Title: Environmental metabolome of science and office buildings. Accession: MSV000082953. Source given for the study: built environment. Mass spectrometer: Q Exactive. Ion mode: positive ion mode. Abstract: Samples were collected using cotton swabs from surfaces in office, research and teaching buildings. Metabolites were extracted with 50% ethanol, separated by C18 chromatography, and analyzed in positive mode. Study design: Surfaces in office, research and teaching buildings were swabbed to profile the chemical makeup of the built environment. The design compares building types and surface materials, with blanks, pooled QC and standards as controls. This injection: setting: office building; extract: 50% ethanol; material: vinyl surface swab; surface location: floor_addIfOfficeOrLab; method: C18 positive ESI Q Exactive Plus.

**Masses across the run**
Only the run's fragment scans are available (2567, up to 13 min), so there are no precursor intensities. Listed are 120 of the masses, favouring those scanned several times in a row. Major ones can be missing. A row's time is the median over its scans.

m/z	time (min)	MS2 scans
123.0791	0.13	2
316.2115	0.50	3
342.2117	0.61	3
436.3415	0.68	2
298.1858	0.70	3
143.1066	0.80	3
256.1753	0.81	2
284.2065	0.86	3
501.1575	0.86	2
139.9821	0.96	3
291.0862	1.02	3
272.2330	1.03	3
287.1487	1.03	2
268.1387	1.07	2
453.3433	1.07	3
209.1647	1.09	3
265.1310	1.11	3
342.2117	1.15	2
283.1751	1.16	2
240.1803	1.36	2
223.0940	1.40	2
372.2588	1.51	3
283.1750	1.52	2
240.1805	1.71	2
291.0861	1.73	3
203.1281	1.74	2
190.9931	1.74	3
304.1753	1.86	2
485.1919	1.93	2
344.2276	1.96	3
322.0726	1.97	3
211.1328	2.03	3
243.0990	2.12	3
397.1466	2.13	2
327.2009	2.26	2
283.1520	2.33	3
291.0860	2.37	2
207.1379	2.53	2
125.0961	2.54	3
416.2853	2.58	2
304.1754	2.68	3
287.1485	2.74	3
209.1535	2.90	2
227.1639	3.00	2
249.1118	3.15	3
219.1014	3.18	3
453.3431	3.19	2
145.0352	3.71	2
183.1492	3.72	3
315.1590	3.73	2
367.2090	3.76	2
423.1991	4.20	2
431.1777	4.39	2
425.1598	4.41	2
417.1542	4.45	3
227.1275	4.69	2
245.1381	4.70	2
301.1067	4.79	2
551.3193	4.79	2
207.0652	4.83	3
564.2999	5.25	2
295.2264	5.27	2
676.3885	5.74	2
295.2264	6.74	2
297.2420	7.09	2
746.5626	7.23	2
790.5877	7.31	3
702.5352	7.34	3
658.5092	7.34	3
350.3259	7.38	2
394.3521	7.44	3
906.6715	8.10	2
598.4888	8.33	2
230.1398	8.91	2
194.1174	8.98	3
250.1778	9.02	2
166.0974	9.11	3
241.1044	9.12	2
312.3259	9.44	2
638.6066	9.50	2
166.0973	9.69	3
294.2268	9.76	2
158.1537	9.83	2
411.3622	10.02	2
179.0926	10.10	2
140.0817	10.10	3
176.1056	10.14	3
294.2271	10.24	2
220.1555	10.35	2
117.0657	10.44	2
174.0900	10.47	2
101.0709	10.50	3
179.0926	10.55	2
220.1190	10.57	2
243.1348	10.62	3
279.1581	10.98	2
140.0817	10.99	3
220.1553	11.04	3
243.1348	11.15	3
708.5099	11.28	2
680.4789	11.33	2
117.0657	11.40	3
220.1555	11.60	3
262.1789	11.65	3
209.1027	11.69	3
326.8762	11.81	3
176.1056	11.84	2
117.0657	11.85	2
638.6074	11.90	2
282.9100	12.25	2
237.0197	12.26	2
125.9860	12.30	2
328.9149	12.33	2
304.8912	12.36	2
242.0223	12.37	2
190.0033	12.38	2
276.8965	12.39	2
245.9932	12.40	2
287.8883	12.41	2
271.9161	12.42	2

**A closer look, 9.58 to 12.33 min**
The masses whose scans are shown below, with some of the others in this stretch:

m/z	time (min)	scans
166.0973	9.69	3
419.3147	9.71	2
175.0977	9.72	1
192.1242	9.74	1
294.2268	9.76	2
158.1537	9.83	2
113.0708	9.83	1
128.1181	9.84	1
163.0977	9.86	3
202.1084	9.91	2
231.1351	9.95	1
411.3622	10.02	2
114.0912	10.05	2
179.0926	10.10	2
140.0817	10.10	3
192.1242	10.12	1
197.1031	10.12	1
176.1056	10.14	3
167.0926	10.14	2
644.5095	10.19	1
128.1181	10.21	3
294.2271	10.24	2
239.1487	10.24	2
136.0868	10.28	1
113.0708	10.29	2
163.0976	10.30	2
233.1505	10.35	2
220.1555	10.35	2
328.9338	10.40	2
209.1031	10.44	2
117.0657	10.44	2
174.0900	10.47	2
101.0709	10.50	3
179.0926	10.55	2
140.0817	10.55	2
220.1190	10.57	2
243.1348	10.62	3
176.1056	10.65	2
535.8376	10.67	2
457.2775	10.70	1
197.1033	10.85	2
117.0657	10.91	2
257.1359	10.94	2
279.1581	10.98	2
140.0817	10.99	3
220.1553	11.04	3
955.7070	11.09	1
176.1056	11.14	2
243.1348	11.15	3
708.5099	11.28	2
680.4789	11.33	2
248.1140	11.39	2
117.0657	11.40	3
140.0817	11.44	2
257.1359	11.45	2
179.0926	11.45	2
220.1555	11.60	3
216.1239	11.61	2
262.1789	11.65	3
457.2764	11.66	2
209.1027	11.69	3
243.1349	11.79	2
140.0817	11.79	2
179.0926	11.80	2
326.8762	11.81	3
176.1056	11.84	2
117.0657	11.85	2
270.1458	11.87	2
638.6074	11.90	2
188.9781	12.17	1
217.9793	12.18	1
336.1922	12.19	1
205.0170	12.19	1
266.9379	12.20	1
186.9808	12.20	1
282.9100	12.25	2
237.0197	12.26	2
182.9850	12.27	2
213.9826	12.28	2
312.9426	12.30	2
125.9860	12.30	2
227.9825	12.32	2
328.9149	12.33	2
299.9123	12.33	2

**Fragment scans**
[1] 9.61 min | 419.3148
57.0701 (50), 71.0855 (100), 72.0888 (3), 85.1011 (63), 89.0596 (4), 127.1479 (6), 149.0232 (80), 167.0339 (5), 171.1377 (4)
Ion formula C26H43O4+; adduct and structure open.
Peaks: 57.0701: C4H9+; 71.0855: C5H11+; 85.1011: C6H13+; 127.1479: C9H19+; 149.0232: C8H5O3+; 167.0339: C8H7O4+

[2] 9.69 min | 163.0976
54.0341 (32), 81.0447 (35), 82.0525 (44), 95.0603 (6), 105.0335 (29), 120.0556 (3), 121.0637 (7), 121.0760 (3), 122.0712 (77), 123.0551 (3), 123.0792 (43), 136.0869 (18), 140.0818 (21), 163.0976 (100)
Ion formula C8H11N4+; adduct and structure open.
Peaks: 54.0341: C3H4N+; 81.0447: C4H5N2+ (loss of C4H6N2); 95.0603: C5H7N2+ (loss of C3H4N2); 120.0556: C6H6N3+ (loss of C2H5N); 122.0712: C6H8N3+ (loss of C2H3N); 123.0792: C6H9N3+•; 136.0869: C7H10N3+ (loss of HCN); 163.0976: precursor

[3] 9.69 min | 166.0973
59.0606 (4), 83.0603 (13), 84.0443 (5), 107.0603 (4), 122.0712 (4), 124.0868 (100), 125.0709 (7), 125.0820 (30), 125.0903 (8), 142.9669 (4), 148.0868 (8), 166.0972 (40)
Likely formula C8H11N3O ([M+H]+, ion C8H12N3O+).
Chance of each structure for C8H11N3O [M+H]+: N-(2,5-dimethylpyrimidin-4-yl)acetamide, CC(=O)Nc1nc(C)ncc1C (in silico), p=0.09; CC(=O)Nc1cnc(C)nc1C (in silico), p=0.04; CC(=O)Nc1nc(C)cnc1C (in silico), p=0.04; other, p=0.83
Peaks: 83.0603: C4H7N2+ (loss of C4H5NO); 84.0443: C4H6NO+ (loss of C4H6N2); 107.0603: C6H7N2+ (loss of C2H5NO); 122.0712: C6H8N3+ (loss of C2H4O); 124.0868: C6H10N3+ (loss of C2H2O); 125.0709: C6H9N2O+ (loss of C2H3N); 148.0868: C8H10N3+ (loss of H2O); 166.0972: precursor

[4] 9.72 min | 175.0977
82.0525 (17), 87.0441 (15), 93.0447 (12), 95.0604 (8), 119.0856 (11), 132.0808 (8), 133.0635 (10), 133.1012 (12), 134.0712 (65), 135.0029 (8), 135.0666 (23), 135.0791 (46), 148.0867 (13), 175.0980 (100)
Ion formula C9H11N4+; adduct and structure open.
Peaks: 93.0447: C5H5N2+ (loss of C4H6N2); 95.0604: C5H7N2+ (loss of C4H4N2); 133.0635: C7H7N3+•; 134.0712: C7H8N3+ (loss of C2H3N); 135.0666: C6H7N4+ (loss of C3H4); 135.0791: C7H9N3+•; 148.0867: C8H10N3+ (loss of HCN); 175.0980: precursor

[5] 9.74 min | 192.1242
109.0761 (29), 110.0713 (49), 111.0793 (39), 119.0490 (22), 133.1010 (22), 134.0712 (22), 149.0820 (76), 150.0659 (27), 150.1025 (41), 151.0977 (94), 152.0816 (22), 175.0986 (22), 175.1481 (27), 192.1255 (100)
Ion formula C9H14N5+; adduct and structure open.
Peaks: 109.0761: C6H9N2+ (loss of C3H5N3); 110.0713: C5H8N3+ (loss of C4H6N2); 134.0712: C7H8N3+ (loss of C2H6N2); 149.0820: C7H9N4+ (loss of C2H5N); 150.1025: C8H12N3+ (loss of CH2N2); 151.0977: C7H11N4+ (loss of C2H3N); 175.0986: C9H11N4+ (loss of NH3); 192.1255: precursor

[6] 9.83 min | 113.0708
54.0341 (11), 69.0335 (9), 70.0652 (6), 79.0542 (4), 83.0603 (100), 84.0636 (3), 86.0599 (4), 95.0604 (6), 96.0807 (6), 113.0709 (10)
Ion formula C5H9N2O+; adduct and structure open.
Peaks: 54.0341: C3H4N+ (loss of C2H5NO); 69.0335: C4H5O+ (loss of CH4N2); 70.0652: C4H8N+ (loss of HNCO); 83.0603: C4H7N2+ (loss of CH2O); 86.0599: C4H8NO+ (loss of HCN); 95.0604: C5H7N2+ (loss of H2O); 113.0709: precursor

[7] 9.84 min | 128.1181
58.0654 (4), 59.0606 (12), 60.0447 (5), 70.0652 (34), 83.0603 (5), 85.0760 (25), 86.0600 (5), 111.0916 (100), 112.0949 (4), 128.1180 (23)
Ion formula C6H14N3+; adduct and structure open.
Chance of each structure for C6H13N3 [M+H]+: 2-(2-methyl-4,5-dihydroimidazol-1-yl)ethanamine, CC1=NCCN1CCN, p=0.10; other, p=0.90
Peaks: 58.0654: C3H8N+ (loss of C3H6N2); 59.0606: C2H7N2+ (loss of C4H7N); 70.0652: C4H8N+ (loss of C2H6N2); 83.0603: C4H7N2+ (loss of C2H7N); 85.0760: C4H9N2+ (loss of C2H5N); 111.0916: C6H11N2+ (loss of NH3); 128.1180: precursor

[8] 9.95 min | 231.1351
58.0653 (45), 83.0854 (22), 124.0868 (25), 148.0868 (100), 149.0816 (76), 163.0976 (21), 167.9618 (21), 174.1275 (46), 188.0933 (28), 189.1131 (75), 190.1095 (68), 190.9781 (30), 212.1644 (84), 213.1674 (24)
Ion formula C11H15N6+; adduct and structure open. Another ion of the same compound would help confirm this.
Peaks: 58.0653: C3H8N+; 83.0854: C6H11+; 124.0868: C6H10N3+; 148.0868: C8H10N3+ (loss of C3H5N3); 149.0816: C7H9N4+ (loss of C4H6N2); 163.0976: C8H11N4+ (loss of C3H4N2); 188.0933: C9H10N5+ (loss of C2H5N); 189.1131: C10H13N4+ (loss of CH2N2); 190.1095: C9H12N5+ (loss of C2H3N)

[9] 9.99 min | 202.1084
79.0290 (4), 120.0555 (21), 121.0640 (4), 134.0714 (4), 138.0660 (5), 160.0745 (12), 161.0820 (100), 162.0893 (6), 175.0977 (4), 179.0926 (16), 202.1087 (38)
Ion formula C10H12N5+; adduct and structure open.
Peaks: 120.0555: C6H6N3+ (loss of C4H6N2); 134.0714: C7H8N3+ (loss of C3H4N2); 160.0745: C8H8N4+•; 161.0820: C8H9N4+ (loss of C2H3N); 202.1087: precursor

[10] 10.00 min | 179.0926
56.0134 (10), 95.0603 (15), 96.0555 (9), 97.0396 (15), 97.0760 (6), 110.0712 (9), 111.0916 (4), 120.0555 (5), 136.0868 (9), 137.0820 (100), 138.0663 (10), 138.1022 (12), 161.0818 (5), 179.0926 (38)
Ion formula C8H11N4O+; adduct and structure open.
Peaks: 56.0134: C2H2NO+; 95.0603: C5H7N2+ (loss of C3H4N2O); 96.0555: C4H6N3+ (loss of C4H5NO); 97.0396: C4H5N2O+ (loss of C4H6N2); 97.0760: C5H9N2+ (loss of C3H2N2O); 110.0712: C5H8N3+ (loss of C3H3NO); 111.0916: C6H11N2+ (loss of C2N2O); 120.0555: C6H6N3+ (loss of C2H5NO); 136.0868: C7H10N3+ (loss of HNCO); 137.0820: C6H9N4+ (loss of C2H2O); 138.0663: C6H8N3O+ (loss of C2H3N); 161.0818: C8H9N4+ (loss of H2O); 179.0926: precursor

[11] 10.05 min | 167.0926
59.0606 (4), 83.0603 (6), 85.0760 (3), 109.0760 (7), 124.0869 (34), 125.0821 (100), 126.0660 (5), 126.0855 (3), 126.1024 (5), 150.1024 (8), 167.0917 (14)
Likely formula C7H10N4O ([M+H]+, ion C7H11N4O+). Class: Organonitrogen compounds.
Chance of each structure for C7H10N4O [M+H]+: CC(=O)Nc1nc(C)nc(C)n1 (in silico), p=0.06; CC(=O)Nc1nnc(C)c(C)n1 (in silico), p=0.05; N-[6-(methylamino)pyrimidin-4-yl]acetamide, CNc1cc(NC(C)=O)ncn1, p=0.04; other, p=0.85
Peaks: 59.0606: C2H7N2+; 83.0603: C4H7N2+ (loss of C3H4N2O); 109.0760: C6H9N2+ (loss of CH2N2O); 124.0869: C6H10N3+ (loss of HNCO); 125.0821: C5H9N4+ (loss of C2H2O); 126.0660: C5H8N3O+ (loss of C2H3N); 167.0917: precursor

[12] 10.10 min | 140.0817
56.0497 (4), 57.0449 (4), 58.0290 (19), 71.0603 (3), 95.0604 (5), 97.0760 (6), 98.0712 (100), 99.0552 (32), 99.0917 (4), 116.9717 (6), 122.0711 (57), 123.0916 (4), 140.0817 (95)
Ion formula C6H10N3O+; adduct and structure open.
Peaks: 57.0449: C2H5N2+ (loss of C4H5NO); 58.0290: C2H4NO+ (loss of C4H6N2); 95.0604: C5H7N2+ (loss of CH3NO); 97.0760: C5H9N2+ (loss of HNCO); 98.0712: C4H8N3+ (loss of C2H2O); 99.0552: C4H7N2O+ (loss of C2H3N); 122.0711: C6H8N3+ (loss of H2O); 140.0817: precursor

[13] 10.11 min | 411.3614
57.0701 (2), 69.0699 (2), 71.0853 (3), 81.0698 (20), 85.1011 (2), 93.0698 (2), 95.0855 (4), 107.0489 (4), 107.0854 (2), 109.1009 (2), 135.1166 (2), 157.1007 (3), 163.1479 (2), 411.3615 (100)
Ion formula C29H47O+; adduct and structure open. Class: Steroids and steroid derivatives.
Peaks: 57.0701: C4H9+; 69.0699: C5H9+; 71.0853: C5H11+; 81.0698: C6H9+; 85.1011: C6H13+; 93.0698: C7H9+; 95.0855: C7H11+; 107.0489: C7H7O+; 107.0854: C8H11+; 109.1009: C8H13+; 135.1166: C10H15+; 157.1007: C12H13+; 163.1479: C12H19+; 411.3615: precursor

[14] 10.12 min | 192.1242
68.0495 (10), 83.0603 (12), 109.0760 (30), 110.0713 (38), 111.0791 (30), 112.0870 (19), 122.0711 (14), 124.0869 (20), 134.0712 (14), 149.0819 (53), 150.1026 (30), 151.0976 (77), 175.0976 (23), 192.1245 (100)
Ion formula C9H14N5+; adduct and structure open.
Peaks: 68.0495: C4H6N+; 83.0603: C4H7N2+; 109.0760: C6H9N2+ (loss of C3H5N3); 110.0713: C5H8N3+ (loss of C4H6N2); 112.0870: C5H10N3+ (loss of C4H4N2); 122.0711: C6H8N3+ (loss of C3H6N2); 124.0869: C6H10N3+ (loss of C3H4N2); 134.0712: C7H8N3+ (loss of C2H6N2); 149.0819: C7H9N4+ (loss of C2H5N); 150.1026: C8H12N3+ (loss of CH2N2); 151.0976: C7H11N4+ (loss of C2H3N); 175.0976: C9H11N4+ (loss of NH3); 192.1245: precursor

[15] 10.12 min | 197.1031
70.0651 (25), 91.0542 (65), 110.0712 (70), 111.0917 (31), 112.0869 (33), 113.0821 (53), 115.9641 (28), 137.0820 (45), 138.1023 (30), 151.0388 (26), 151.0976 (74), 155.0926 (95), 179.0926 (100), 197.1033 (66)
Ion formula C8H13N4O2+; adduct and structure open.
Peaks: 70.0651: C4H8N+; 110.0712: C5H8N3+ (loss of C3H5NO2); 111.0917: C6H11N2+ (loss of C2H2N2O2); 112.0869: C5H10N3+ (loss of C3H3NO2); 113.0821: C4H9N4+ (loss of C4H4O2); 137.0820: C6H9N4+ (loss of C2H4O2); 138.1023: C7H12N3+ (loss of CHNO2); 151.0976: C7H11N4+ (loss of CH2O2); 155.0926: C6H11N4O+ (loss of C2H2O); 179.0926: C8H11N4O+ (loss of H2O); 197.1033: precursor

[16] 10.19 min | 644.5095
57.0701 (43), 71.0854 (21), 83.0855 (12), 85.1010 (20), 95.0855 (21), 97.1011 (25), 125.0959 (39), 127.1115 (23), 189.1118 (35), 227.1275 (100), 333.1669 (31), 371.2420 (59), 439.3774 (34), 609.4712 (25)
Likely formula C36H66O8 ([M+NH4]+, ion C36H70NO8+). Class: Glycerolipids.
Peaks: 57.0701: C4H9+; 71.0854: C5H11+; 83.0855: C6H11+; 85.1010: C6H13+; 95.0855: C7H11+; 97.1011: C7H13+; 125.0959: C8H13O+; 127.1115: C8H15O+; 189.1118: C9H17O4+; 227.1275: C12H19O4+; 371.2420: C20H35O6+; 439.3774: C27H51O4+; 609.4712: C36H65O7+ (loss of H2O + NH3)

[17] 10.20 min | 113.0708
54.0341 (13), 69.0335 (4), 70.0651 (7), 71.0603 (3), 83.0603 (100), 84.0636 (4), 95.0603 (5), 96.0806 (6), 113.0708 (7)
Ion formula C5H9N2O+; adduct and structure open.
Peaks: 54.0341: C3H4N+ (loss of C2H5NO); 70.0651: C4H8N+ (loss of HNCO); 83.0603: C4H7N2+ (loss of CH2O); 95.0603: C5H7N2+ (loss of H2O); 113.0708: precursor

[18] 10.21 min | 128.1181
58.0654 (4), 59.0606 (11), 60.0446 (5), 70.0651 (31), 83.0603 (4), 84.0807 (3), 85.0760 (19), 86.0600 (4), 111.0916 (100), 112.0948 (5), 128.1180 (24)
Ion formula C6H14N3+; adduct and structure open.
Chance of each structure for C6H13N3 [M+H]+: 2-(2-methyl-4,5-dihydroimidazol-1-yl)ethanamine, CC1=NCCN1CCN, p=0.10; other, p=0.90
Peaks: 58.0654: C3H8N+ (loss of C3H6N2); 59.0606: C2H7N2+ (loss of C4H7N); 70.0651: C4H8N+ (loss of C2H6N2); 83.0603: C4H7N2+ (loss of C2H7N); 85.0760: C4H9N2+ (loss of C2H5N); 111.0916: C6H11N2+ (loss of NH3); 128.1180: precursor

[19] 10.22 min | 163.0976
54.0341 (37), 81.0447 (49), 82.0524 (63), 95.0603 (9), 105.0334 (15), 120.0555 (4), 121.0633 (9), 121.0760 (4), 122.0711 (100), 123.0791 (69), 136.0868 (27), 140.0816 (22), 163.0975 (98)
Ion formula C8H11N4+; adduct and structure open.
Peaks: 54.0341: C3H4N+; 81.0447: C4H5N2+ (loss of C4H6N2); 95.0603: C5H7N2+ (loss of C3H4N2); 122.0711: C6H8N3+ (loss of C2H3N); 123.0791: C6H9N3+•; 136.0868: C7H10N3+ (loss of HCN); 163.0975: precursor

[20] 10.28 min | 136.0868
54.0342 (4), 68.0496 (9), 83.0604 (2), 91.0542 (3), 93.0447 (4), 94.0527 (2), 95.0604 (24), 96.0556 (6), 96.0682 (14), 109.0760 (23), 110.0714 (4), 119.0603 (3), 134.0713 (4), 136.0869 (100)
Ion formula C7H10N3+; adduct and structure open.
Peaks: 54.0342: C3H4N+ (loss of C4H6N2); 68.0496: C4H6N+ (loss of C3H4N2); 83.0604: C4H7N2+ (loss of C3H3N); 93.0447: C5H5N2+ (loss of C2H5N); 94.0527: C5H6N2+•; 95.0604: C5H7N2+ (loss of C2H3N); 96.0556: C4H6N3+ (loss of C3H4); 109.0760: C6H9N2+ (loss of HCN); 110.0714: C5H8N3+ (loss of C2H2); 119.0603: C7H7N2+ (loss of NH3); 136.0869: precursor

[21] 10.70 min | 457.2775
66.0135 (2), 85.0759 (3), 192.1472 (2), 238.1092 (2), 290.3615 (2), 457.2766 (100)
Tentative composition C22H42NaO8+. Another ion of the same compound would help confirm this.

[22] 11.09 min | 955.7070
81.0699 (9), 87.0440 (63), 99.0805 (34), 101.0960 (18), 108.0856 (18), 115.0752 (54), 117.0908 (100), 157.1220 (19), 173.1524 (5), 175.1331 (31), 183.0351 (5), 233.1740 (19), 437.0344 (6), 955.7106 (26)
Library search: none. No formula scored well. Low-mass fragments fit 157.1220 C9H17O2+, 117.0908 C6H13O2+, 115.0752 C6H11O2+, 101.0960 C6H13O+, 99.0805 C6H11O+, 87.0440 C4H7O2+, 81.0699 C6H9+.

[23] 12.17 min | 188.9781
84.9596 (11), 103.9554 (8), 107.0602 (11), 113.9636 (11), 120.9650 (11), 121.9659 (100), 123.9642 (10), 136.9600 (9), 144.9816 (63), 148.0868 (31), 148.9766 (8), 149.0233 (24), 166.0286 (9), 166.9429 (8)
Reads as inorganic or metal-containing ion.

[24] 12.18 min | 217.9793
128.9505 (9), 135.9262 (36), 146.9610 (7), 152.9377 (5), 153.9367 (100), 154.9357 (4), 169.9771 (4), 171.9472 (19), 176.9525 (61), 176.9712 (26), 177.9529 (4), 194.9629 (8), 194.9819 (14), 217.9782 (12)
Reads as inorganic or metal-containing ion.

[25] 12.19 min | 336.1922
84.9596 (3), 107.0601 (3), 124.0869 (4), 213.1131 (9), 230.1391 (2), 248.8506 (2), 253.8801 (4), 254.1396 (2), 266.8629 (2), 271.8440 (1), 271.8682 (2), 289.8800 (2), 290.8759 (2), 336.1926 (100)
Likely formula C18H21N7 ([M+H]+, ion C18H22N7+).
Peaks: 107.0601: C6H7N2+; 124.0869: C6H10N3+; 213.1131: C12H13N4+; 230.1391: C12H16N5+; 254.1396: C14H16N5+ (loss of C4H6N2); 336.1926: precursor

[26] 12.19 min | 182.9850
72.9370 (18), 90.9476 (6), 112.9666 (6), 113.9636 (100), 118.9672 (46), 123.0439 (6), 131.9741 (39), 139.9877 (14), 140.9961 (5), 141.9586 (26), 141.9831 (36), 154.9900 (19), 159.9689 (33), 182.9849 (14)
Reads as inorganic or metal-containing ion.

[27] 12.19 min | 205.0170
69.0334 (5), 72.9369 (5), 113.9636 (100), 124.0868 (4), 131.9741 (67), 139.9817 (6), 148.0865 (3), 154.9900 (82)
Likely iron adduct ion: FeC7H9N4+.

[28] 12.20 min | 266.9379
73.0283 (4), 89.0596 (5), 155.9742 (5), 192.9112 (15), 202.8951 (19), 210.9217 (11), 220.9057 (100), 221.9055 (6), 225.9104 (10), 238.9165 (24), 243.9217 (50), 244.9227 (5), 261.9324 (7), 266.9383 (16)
Reads as inorganic or metal-containing ion.

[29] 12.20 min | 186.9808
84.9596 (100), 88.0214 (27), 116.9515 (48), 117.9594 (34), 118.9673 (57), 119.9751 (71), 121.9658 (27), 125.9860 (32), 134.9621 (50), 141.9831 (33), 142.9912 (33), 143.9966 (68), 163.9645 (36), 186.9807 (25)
Reads as inorganic or metal-containing ion.

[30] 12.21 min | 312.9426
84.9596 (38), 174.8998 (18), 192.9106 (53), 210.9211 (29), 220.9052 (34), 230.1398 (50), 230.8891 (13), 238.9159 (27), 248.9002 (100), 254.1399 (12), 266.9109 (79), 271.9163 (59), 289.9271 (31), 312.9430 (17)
Reads as inorganic or metal-containing ion.

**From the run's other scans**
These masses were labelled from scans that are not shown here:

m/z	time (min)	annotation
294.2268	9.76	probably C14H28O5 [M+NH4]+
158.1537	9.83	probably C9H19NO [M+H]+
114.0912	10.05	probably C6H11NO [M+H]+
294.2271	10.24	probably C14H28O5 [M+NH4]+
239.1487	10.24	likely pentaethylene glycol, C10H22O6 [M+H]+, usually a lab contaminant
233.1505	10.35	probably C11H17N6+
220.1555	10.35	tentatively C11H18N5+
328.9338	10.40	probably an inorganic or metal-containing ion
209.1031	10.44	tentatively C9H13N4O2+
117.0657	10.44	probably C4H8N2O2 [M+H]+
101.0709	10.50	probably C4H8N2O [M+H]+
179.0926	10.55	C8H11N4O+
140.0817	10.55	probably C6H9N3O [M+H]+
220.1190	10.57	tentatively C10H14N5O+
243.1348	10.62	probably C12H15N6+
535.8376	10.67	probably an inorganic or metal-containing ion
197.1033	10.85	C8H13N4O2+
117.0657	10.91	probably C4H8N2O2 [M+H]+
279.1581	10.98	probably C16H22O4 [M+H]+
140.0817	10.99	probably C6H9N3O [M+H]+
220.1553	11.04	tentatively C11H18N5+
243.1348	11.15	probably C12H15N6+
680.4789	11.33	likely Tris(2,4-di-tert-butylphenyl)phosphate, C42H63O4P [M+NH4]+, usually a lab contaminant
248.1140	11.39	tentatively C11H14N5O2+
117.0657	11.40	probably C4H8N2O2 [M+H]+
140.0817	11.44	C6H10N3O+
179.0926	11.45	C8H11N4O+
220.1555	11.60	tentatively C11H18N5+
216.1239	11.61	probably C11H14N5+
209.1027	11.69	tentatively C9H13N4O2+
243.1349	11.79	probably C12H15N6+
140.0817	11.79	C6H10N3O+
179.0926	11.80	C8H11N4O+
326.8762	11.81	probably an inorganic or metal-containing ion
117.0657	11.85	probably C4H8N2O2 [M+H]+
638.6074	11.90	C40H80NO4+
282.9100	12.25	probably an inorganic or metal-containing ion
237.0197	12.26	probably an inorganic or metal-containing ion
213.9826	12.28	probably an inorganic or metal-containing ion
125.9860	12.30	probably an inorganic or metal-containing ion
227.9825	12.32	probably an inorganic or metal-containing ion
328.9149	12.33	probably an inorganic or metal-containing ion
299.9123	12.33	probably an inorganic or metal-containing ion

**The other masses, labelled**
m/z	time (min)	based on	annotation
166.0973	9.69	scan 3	probably C8H11N3O [M+H]+
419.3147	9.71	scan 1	C26H43O4+
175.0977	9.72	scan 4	C9H11N4+
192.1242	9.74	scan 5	C9H14N5+
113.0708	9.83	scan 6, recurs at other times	C5H9N2O+ (perhaps background, or a peak's tail)
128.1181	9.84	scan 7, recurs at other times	C6H14N3+ (perhaps background, or a peak's tail)
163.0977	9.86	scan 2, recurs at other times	C8H11N4+ (perhaps background, or a peak's tail)
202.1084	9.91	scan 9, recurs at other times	C10H12N5+ (perhaps background, or a peak's tail)
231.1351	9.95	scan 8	probably C11H15N6+
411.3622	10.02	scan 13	C29H47O+
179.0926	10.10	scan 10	C8H11N4O+
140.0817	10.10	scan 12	C6H10N3O+
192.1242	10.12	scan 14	C9H14N5+
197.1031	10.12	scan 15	C8H13N4O2+
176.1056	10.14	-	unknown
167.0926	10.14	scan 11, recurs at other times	probably C7H10N4O [M+H]+ (perhaps background, or a peak's tail)
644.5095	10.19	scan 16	probably C36H66O8 [M+NH4]+
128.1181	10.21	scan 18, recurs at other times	C6H14N3+ (perhaps background, or a peak's tail)
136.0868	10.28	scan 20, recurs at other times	C7H10N3+ (perhaps background, or a peak's tail)
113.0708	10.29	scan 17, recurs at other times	C5H9N2O+ (perhaps background, or a peak's tail)
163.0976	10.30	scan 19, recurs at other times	C8H11N4+ (perhaps background, or a peak's tail)
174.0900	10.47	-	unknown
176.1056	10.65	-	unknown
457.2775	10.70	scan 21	tentatively C22H42NaO8+
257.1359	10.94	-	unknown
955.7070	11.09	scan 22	unknown
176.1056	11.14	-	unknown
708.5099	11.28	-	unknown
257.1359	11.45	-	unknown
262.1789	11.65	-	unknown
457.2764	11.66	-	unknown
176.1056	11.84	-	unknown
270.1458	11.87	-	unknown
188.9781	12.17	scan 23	probably an inorganic or metal-containing ion
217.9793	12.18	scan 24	probably an inorganic or metal-containing ion
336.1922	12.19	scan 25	probably C18H21N7 [M+H]+
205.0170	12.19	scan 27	probably an iron adduct ion
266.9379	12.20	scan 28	probably an inorganic or metal-containing ion
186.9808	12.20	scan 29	probably an inorganic or metal-containing ion
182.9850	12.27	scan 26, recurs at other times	probably an inorganic or metal-containing ion (perhaps background, or a peak's tail)
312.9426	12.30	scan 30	probably an inorganic or metal-containing ion